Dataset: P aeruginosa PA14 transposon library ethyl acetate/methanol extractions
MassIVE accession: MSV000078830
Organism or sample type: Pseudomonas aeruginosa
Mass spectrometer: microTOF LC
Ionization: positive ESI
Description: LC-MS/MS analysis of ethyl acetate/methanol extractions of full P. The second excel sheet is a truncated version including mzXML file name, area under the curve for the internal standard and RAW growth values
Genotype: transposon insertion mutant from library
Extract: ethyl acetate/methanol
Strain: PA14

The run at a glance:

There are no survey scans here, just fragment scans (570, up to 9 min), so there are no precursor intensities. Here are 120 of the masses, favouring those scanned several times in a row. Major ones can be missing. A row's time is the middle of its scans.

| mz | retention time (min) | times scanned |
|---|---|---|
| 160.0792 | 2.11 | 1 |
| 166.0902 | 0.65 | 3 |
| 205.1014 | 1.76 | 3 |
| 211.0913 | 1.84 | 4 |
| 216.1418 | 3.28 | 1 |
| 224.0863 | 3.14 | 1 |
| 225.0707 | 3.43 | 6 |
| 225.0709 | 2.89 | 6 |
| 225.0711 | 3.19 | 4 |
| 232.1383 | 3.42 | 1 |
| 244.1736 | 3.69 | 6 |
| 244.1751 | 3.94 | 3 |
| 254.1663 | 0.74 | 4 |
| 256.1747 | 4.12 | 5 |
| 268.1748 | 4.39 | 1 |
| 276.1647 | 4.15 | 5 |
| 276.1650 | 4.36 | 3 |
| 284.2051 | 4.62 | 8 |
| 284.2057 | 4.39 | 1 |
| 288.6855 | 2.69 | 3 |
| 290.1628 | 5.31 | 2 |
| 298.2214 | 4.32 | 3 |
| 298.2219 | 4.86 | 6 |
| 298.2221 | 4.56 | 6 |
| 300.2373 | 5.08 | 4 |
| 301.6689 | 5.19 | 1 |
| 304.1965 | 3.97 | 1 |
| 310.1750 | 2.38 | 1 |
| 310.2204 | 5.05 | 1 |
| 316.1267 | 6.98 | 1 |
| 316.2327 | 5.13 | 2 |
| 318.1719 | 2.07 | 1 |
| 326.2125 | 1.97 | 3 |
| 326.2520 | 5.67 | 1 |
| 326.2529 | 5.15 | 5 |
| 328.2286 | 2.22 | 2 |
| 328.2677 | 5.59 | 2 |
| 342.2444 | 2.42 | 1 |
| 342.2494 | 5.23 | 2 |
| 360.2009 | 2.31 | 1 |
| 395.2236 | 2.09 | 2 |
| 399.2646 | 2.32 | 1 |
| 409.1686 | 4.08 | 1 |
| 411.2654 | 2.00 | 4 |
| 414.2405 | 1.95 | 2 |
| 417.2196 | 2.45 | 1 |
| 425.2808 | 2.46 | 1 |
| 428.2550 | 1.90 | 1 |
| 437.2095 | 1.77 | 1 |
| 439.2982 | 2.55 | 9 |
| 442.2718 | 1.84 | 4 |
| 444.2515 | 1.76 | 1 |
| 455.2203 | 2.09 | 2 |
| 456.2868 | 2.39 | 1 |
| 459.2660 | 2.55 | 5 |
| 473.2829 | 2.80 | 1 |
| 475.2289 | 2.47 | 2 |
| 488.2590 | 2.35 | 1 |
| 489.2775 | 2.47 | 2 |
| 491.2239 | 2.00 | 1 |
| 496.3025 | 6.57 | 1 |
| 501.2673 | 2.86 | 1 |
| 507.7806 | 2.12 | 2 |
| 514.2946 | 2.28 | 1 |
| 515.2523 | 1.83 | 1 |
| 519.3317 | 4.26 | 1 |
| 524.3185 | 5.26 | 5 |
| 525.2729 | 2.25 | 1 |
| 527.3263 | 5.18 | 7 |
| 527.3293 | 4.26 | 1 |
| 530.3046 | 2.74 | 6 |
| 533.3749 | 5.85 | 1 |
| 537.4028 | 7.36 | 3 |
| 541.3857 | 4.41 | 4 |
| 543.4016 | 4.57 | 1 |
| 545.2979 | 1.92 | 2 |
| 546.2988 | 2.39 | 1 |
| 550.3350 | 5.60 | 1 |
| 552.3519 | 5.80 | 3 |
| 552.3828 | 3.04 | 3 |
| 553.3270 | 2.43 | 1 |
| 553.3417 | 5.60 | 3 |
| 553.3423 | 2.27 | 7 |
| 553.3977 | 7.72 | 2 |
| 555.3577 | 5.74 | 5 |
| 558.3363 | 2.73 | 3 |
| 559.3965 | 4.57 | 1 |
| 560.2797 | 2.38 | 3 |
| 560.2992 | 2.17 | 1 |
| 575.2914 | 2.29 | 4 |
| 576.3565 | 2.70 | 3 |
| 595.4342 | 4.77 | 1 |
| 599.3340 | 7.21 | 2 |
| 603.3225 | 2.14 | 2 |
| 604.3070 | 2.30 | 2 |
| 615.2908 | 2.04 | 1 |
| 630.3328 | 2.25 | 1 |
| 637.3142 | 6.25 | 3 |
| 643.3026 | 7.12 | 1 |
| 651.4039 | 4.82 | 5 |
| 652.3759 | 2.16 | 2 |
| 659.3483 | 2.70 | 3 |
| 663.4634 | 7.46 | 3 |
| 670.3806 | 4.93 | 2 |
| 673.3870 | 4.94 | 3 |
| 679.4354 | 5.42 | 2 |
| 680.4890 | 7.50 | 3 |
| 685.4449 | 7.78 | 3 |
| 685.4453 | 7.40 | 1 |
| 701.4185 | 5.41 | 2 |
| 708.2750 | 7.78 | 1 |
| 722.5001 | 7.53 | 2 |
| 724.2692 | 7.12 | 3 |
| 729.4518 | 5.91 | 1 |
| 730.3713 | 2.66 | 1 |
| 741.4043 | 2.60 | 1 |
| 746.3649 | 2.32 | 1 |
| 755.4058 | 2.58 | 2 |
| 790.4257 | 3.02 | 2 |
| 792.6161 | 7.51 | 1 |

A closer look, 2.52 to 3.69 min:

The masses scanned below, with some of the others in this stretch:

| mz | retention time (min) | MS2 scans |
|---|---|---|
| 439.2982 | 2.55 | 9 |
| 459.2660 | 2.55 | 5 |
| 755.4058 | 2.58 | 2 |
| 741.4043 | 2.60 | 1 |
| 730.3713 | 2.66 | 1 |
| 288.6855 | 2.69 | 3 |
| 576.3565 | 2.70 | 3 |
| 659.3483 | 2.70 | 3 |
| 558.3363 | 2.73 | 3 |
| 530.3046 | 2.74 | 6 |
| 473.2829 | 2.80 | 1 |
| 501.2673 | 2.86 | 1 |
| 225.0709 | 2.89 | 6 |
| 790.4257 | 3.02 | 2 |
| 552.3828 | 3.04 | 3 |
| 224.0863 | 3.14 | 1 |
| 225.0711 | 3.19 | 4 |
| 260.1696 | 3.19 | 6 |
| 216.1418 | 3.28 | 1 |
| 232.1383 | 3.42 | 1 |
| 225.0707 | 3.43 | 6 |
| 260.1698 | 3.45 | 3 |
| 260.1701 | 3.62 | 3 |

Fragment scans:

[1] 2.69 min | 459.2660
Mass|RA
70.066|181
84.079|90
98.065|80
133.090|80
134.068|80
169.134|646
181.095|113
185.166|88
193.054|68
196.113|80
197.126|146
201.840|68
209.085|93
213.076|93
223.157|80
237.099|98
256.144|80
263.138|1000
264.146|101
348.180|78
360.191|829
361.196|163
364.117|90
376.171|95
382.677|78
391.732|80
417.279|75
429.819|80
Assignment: C24H35N4O5+; most likely C24H34N4O5 as [M+H]+. No structure assigned. This scan alone may not settle the call. Confidence 0.70.
Structure candidates for C24H34N4O5 [M+H]+, most likely first:
  CC(C)C(N)C(=O)N1CCCC1C(=O)N1CCCC1C(=O)NC(Cc1ccccc1)C(=O)O (in silico) (0.08)
  CC(C)C(N)C(=O)N1CCCC1C(=O)NC(Cc1ccccc1)C(=O)N1CCCC1C(=O)O (in silico) (0.04)
  CC(C)C(NC(=O)C1CCCN1)C(=O)N1CCCC1C(=O)NC(Cc1ccccc1)C(=O)O (in silico) (0.03)
  none of these (0.85)
Fragment ions:
  360.191 C19H26N3O4+ loss of C5H9NO
  348.180 C19H26NO5+
  256.144 C15H18N3O+
  237.099 C10H13N4O3+
  196.113 C14H14N+
  185.166 C10H21N2O+
  169.134 C9H17N2O+
  84.079 C5H10N+
  70.066 C4H8N+

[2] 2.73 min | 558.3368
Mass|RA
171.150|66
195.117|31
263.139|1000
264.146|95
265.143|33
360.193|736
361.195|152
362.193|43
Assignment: Tentative composition C28H44N7O5+. Another ion of the same compound would help confirm this. Confidence 0.66.
Fragment ions:
  360.193 C19H26N3O4+
  264.146 C12H18N5O2+
  263.139 C14H19N2O3+
  171.150 C9H19N2O+

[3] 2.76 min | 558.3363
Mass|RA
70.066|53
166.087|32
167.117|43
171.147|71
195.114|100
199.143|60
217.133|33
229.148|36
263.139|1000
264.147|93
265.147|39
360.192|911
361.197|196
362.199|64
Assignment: Likely CC(C)C(N)C(=O)NC(C(=O)N1CCCC1C(=O)N1CCCC1C(=O)NC(Cc1ccccc1)C(=O)O)C(C)C or a close isomer (C29H43N5O6, [M+H]+). Confidence 0.77.
Fragment ions:
  263.139 C14H19N2O3+
  199.143 C10H19N2O2+
  195.114 C10H15N2O2+
  167.117 C9H15N2O+
  70.066 C4H8N+

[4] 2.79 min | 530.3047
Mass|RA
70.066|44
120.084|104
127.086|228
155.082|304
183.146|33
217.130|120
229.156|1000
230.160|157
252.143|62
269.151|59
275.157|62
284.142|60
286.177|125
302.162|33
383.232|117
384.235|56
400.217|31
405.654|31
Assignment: [M+H]+ of C27H39N5O6; a weak lead is CCC(C)C(NC(=O)C1CCCN1C(=O)CNC(=O)C1CCCN1C(=O)C(N)Cc1ccccc1)C(=O)O or something close to it. Confidence 0.52. Class: Polypeptides. This scan alone may not settle the call.
Structure candidates for C27H39N5O6 [M+H]+, most likely first:
  CCC(C)C(NC(=O)C1CCCN1C(=O)CNC(=O)C1CCCN1C(=O)C(N)Cc1ccccc1)C(=O)O (0.33)
  CC(C)CC(NC(=O)C1CCCN1C(=O)CNC(=O)C1CCCN1C(=O)C(N)Cc1ccccc1)C(=O)O (in silico) (0.07)
  CCC(C)C(NC(=O)C1CCCN1C(=O)C(Cc1ccccc1)NC(=O)C1CCCN1C(=O)CN)C(=O)O (0.03)
  none of these (0.57)
Fragment ions:
  275.157 C19H19N2+
  217.130 C8H17N4O3+
  155.082 C7H11N2O2+
  127.086 C6H11N2O+
  70.066 C4H8N+

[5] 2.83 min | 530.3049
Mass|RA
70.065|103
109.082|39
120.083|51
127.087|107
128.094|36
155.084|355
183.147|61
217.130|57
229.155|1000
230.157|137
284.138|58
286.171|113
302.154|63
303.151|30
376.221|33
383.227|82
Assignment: [M+H]+ of C27H39N5O6; a weak lead is CCC(C)C(NC(=O)C1CCCN1C(=O)CNC(=O)C1CCCN1C(=O)C(N)Cc1ccccc1)C(=O)O or something close to it. Confidence 0.52. Class: Polypeptides.
Structure candidates for C27H39N5O6 [M+H]+, most likely first:
  CCC(C)C(NC(=O)C1CCCN1C(=O)CNC(=O)C1CCCN1C(=O)C(N)Cc1ccccc1)C(=O)O (0.36)
  CC(C)CC(NC(=O)C1CCCN1C(=O)CNC(=O)C1CCCN1C(=O)C(N)Cc1ccccc1)C(=O)O (in silico) (0.08)
  CCC(C)C(NC(=O)C1CCCN1C(=O)C(Cc1ccccc1)NC(=O)C1CCCN1C(=O)CN)C(=O)O (0.04)
  none of these (0.52)
Fragment ions:
  286.171 C8H24N5O6+
  229.155 C11H21N2O3+
  217.130 C8H17N4O3+
  155.084 C12H11+
  127.087 C6H11N2O+
  70.065 C4H8N+

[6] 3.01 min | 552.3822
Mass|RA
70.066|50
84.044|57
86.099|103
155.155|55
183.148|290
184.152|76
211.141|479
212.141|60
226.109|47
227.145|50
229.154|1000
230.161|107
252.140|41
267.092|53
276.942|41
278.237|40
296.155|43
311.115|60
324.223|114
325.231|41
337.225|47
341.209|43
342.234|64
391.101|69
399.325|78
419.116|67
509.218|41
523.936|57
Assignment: C28H50N5O6+; most likely C28H49N5O6 as [M+H]+. No structure assigned. This scan alone may not settle the call. Confidence 0.75.
Structure candidates for C28H49N5O6 [M+H]+, most likely first:
  CC(C)CC(N)C(=O)N1CCCC1C(=O)NC(CC(C)C)C(=O)N1CCCC1C(=O)NC(CC(C)C)C(=O)O (0.08)
  CCC(C)C(N)C(=O)N1CCCC1C(=O)NC(C(=O)N1CCCC1C(=O)NC(C(=O)O)C(C)CC)C(C)CC (in silico) (0.03)
  none of these (0.89)
Fragment ions:
  342.234 C12H32N5O6+
  341.209 C17H29N2O5+
  337.225 C17H29N4O3+
  325.231 C14H33N2O6+
  324.223 C12H30N5O5+
  296.155 C9H22N5O6+
  267.092 C19H11N2+
  252.140 C17H18NO+
  229.154 C11H21N2O3+
  227.145 C16H19O+
  211.141 C6H19N4O4+
  155.155 C9H19N2+
  84.044 C4H6NO+
  70.066 C4H8N+

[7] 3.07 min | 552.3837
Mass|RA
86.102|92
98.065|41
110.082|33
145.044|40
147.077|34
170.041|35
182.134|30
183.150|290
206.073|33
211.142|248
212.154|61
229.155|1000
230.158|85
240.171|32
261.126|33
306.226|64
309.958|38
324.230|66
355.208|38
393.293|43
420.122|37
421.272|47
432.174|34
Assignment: C28H50N5O6+; most likely C28H49N5O6 as [M+H]+. No structure assigned. Confidence 0.76.
Structure candidates for C28H49N5O6 [M+H]+, most likely first:
  CC(C)CC(N)C(=O)N1CCCC1C(=O)NC(CC(C)C)C(=O)N1CCCC1C(=O)NC(CC(C)C)C(=O)O (0.15)
  CCC(C)C(N)C(=O)N1CCCC1C(=O)NC(C(=O)N1CCCC1C(=O)NC(C(=O)O)C(C)CC)C(C)CC (in silico) (0.03)
  none of these (0.82)
Fragment ions:
  421.272 C23H37N2O5+
  324.230 C17H30N3O3+
  229.155 C11H21N2O3+
  183.150 C10H19N2O+

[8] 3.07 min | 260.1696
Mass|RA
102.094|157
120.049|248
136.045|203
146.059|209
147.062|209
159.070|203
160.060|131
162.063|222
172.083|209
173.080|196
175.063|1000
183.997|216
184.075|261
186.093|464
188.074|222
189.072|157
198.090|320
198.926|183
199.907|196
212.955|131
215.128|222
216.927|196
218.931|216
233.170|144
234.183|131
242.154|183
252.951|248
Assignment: Likely calcium adduct ion: CaC15H26N+. This scan alone may not settle the call. Confidence 0.66.

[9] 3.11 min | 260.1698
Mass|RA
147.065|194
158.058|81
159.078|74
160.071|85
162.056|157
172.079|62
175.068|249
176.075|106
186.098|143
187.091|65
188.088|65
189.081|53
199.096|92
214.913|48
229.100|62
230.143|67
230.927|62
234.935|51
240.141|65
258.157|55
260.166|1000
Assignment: Likely calcium adduct ion: CaC15H26N+. This scan alone may not settle the call. Confidence 0.63.

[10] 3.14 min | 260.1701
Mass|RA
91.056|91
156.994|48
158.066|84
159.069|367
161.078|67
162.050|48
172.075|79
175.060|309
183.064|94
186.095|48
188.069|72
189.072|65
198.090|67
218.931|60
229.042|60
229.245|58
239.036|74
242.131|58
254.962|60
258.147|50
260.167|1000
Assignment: Likely calcium adduct ion: CaC15H26N+. This scan alone may not settle the call. Confidence 0.60.

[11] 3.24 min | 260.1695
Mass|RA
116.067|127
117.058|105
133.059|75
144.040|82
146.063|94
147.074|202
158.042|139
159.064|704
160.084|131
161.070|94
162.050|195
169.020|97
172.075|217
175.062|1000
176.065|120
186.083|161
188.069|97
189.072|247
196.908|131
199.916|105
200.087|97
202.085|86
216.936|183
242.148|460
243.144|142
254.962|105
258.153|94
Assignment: Likely calcium adduct ion: CaC15H26N+. This scan alone may not settle the call. Confidence 0.68.

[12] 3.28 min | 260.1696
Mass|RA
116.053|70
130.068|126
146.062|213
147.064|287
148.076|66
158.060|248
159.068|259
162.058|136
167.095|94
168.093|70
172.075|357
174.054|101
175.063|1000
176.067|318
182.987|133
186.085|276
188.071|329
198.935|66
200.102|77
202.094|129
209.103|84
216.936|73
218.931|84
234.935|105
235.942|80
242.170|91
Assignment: Likely calcium adduct ion: CaC15H26N+. This scan alone may not settle the call. Confidence 0.72.

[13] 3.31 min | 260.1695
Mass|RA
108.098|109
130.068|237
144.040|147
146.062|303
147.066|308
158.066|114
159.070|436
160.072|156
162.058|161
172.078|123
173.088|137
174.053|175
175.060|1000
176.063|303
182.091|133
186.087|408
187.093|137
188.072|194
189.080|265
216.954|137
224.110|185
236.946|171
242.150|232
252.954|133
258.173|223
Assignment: Likely calcium adduct ion: CaC15H26N+. Confidence 0.70.

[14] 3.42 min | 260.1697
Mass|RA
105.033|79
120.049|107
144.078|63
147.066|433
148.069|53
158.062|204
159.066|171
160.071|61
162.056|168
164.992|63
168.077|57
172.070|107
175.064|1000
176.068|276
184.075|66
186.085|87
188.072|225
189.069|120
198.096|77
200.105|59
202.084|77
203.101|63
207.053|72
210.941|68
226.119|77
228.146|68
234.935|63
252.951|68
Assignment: Likely calcium adduct ion: CaC15H26N+. This scan alone may not settle the call. Confidence 0.72.

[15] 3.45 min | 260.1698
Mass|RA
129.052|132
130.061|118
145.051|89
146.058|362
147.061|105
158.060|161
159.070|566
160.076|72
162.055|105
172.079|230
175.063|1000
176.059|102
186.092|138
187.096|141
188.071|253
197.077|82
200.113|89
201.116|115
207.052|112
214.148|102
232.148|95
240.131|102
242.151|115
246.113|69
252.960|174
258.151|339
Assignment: Likely calcium adduct ion: CaC15H26N+. This scan alone may not settle the call. Confidence 0.70.

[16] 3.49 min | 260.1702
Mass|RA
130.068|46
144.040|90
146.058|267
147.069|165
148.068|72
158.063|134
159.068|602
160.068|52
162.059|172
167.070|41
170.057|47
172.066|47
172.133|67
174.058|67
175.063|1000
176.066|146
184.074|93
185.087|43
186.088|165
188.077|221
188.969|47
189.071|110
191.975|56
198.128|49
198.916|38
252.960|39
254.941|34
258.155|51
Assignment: Likely calcium adduct ion: CaC15H26N+. Confidence 0.82.

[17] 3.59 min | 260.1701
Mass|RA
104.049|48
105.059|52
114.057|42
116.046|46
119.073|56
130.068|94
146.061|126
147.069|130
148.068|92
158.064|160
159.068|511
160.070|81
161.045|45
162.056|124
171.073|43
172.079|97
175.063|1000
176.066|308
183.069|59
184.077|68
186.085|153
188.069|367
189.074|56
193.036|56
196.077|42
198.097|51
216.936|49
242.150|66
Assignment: Likely calcium adduct ion: CaC15H26N+. This scan alone may not settle the call. Confidence 0.71.

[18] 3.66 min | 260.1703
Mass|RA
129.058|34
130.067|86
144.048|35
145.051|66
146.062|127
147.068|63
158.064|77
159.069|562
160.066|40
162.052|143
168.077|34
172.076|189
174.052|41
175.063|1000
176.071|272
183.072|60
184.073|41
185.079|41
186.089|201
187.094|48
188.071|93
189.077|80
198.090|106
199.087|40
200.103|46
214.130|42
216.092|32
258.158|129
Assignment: Likely calcium adduct ion: CaC15H26N+. Confidence 0.82.

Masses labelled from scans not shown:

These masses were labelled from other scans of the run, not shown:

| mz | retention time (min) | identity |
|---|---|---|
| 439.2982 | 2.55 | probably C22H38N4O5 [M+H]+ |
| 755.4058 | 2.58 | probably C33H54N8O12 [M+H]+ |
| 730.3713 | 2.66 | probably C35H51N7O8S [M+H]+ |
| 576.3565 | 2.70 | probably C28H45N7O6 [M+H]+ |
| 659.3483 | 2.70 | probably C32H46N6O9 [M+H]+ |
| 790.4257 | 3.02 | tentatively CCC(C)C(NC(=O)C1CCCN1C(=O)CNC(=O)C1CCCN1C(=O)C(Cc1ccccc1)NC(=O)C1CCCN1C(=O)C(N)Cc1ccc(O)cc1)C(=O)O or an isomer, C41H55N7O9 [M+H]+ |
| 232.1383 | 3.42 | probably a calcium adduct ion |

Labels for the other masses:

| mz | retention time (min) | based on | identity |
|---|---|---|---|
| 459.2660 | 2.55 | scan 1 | probably C24H34N4O5 [M+H]+ |
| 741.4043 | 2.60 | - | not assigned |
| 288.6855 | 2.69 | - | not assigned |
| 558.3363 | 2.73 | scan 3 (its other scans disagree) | likely CC(C)C(N)C(=O)NC(C(=O)N1CCCC1C(=O)N1CCCC1C(=O)NC(Cc1ccccc1)C(=O)O)C(C)C or an isomer, C29H43N5O6 [M+H]+ |
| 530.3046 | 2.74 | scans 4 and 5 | tentatively CCC(C)C(NC(=O)C1CCCN1C(=O)CNC(=O)C1CCCN1C(=O)C(N)Cc1ccccc1)C(=O)O or an isomer, C27H39N5O6 [M+H]+ |
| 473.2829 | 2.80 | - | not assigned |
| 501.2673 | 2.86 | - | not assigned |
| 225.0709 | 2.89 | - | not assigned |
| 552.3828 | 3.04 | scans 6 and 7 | probably C28H49N5O6 [M+H]+ |
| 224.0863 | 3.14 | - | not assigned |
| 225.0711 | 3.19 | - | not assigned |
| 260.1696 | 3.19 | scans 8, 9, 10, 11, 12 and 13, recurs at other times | probably a calcium adduct ion (perhaps background, or a peak's tail) |
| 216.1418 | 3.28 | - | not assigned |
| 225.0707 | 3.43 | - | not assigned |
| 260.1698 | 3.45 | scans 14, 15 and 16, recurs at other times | probably a calcium adduct ion (perhaps background, or a peak's tail) |
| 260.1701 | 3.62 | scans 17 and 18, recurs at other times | probably a calcium adduct ion (perhaps background, or a peak's tail) |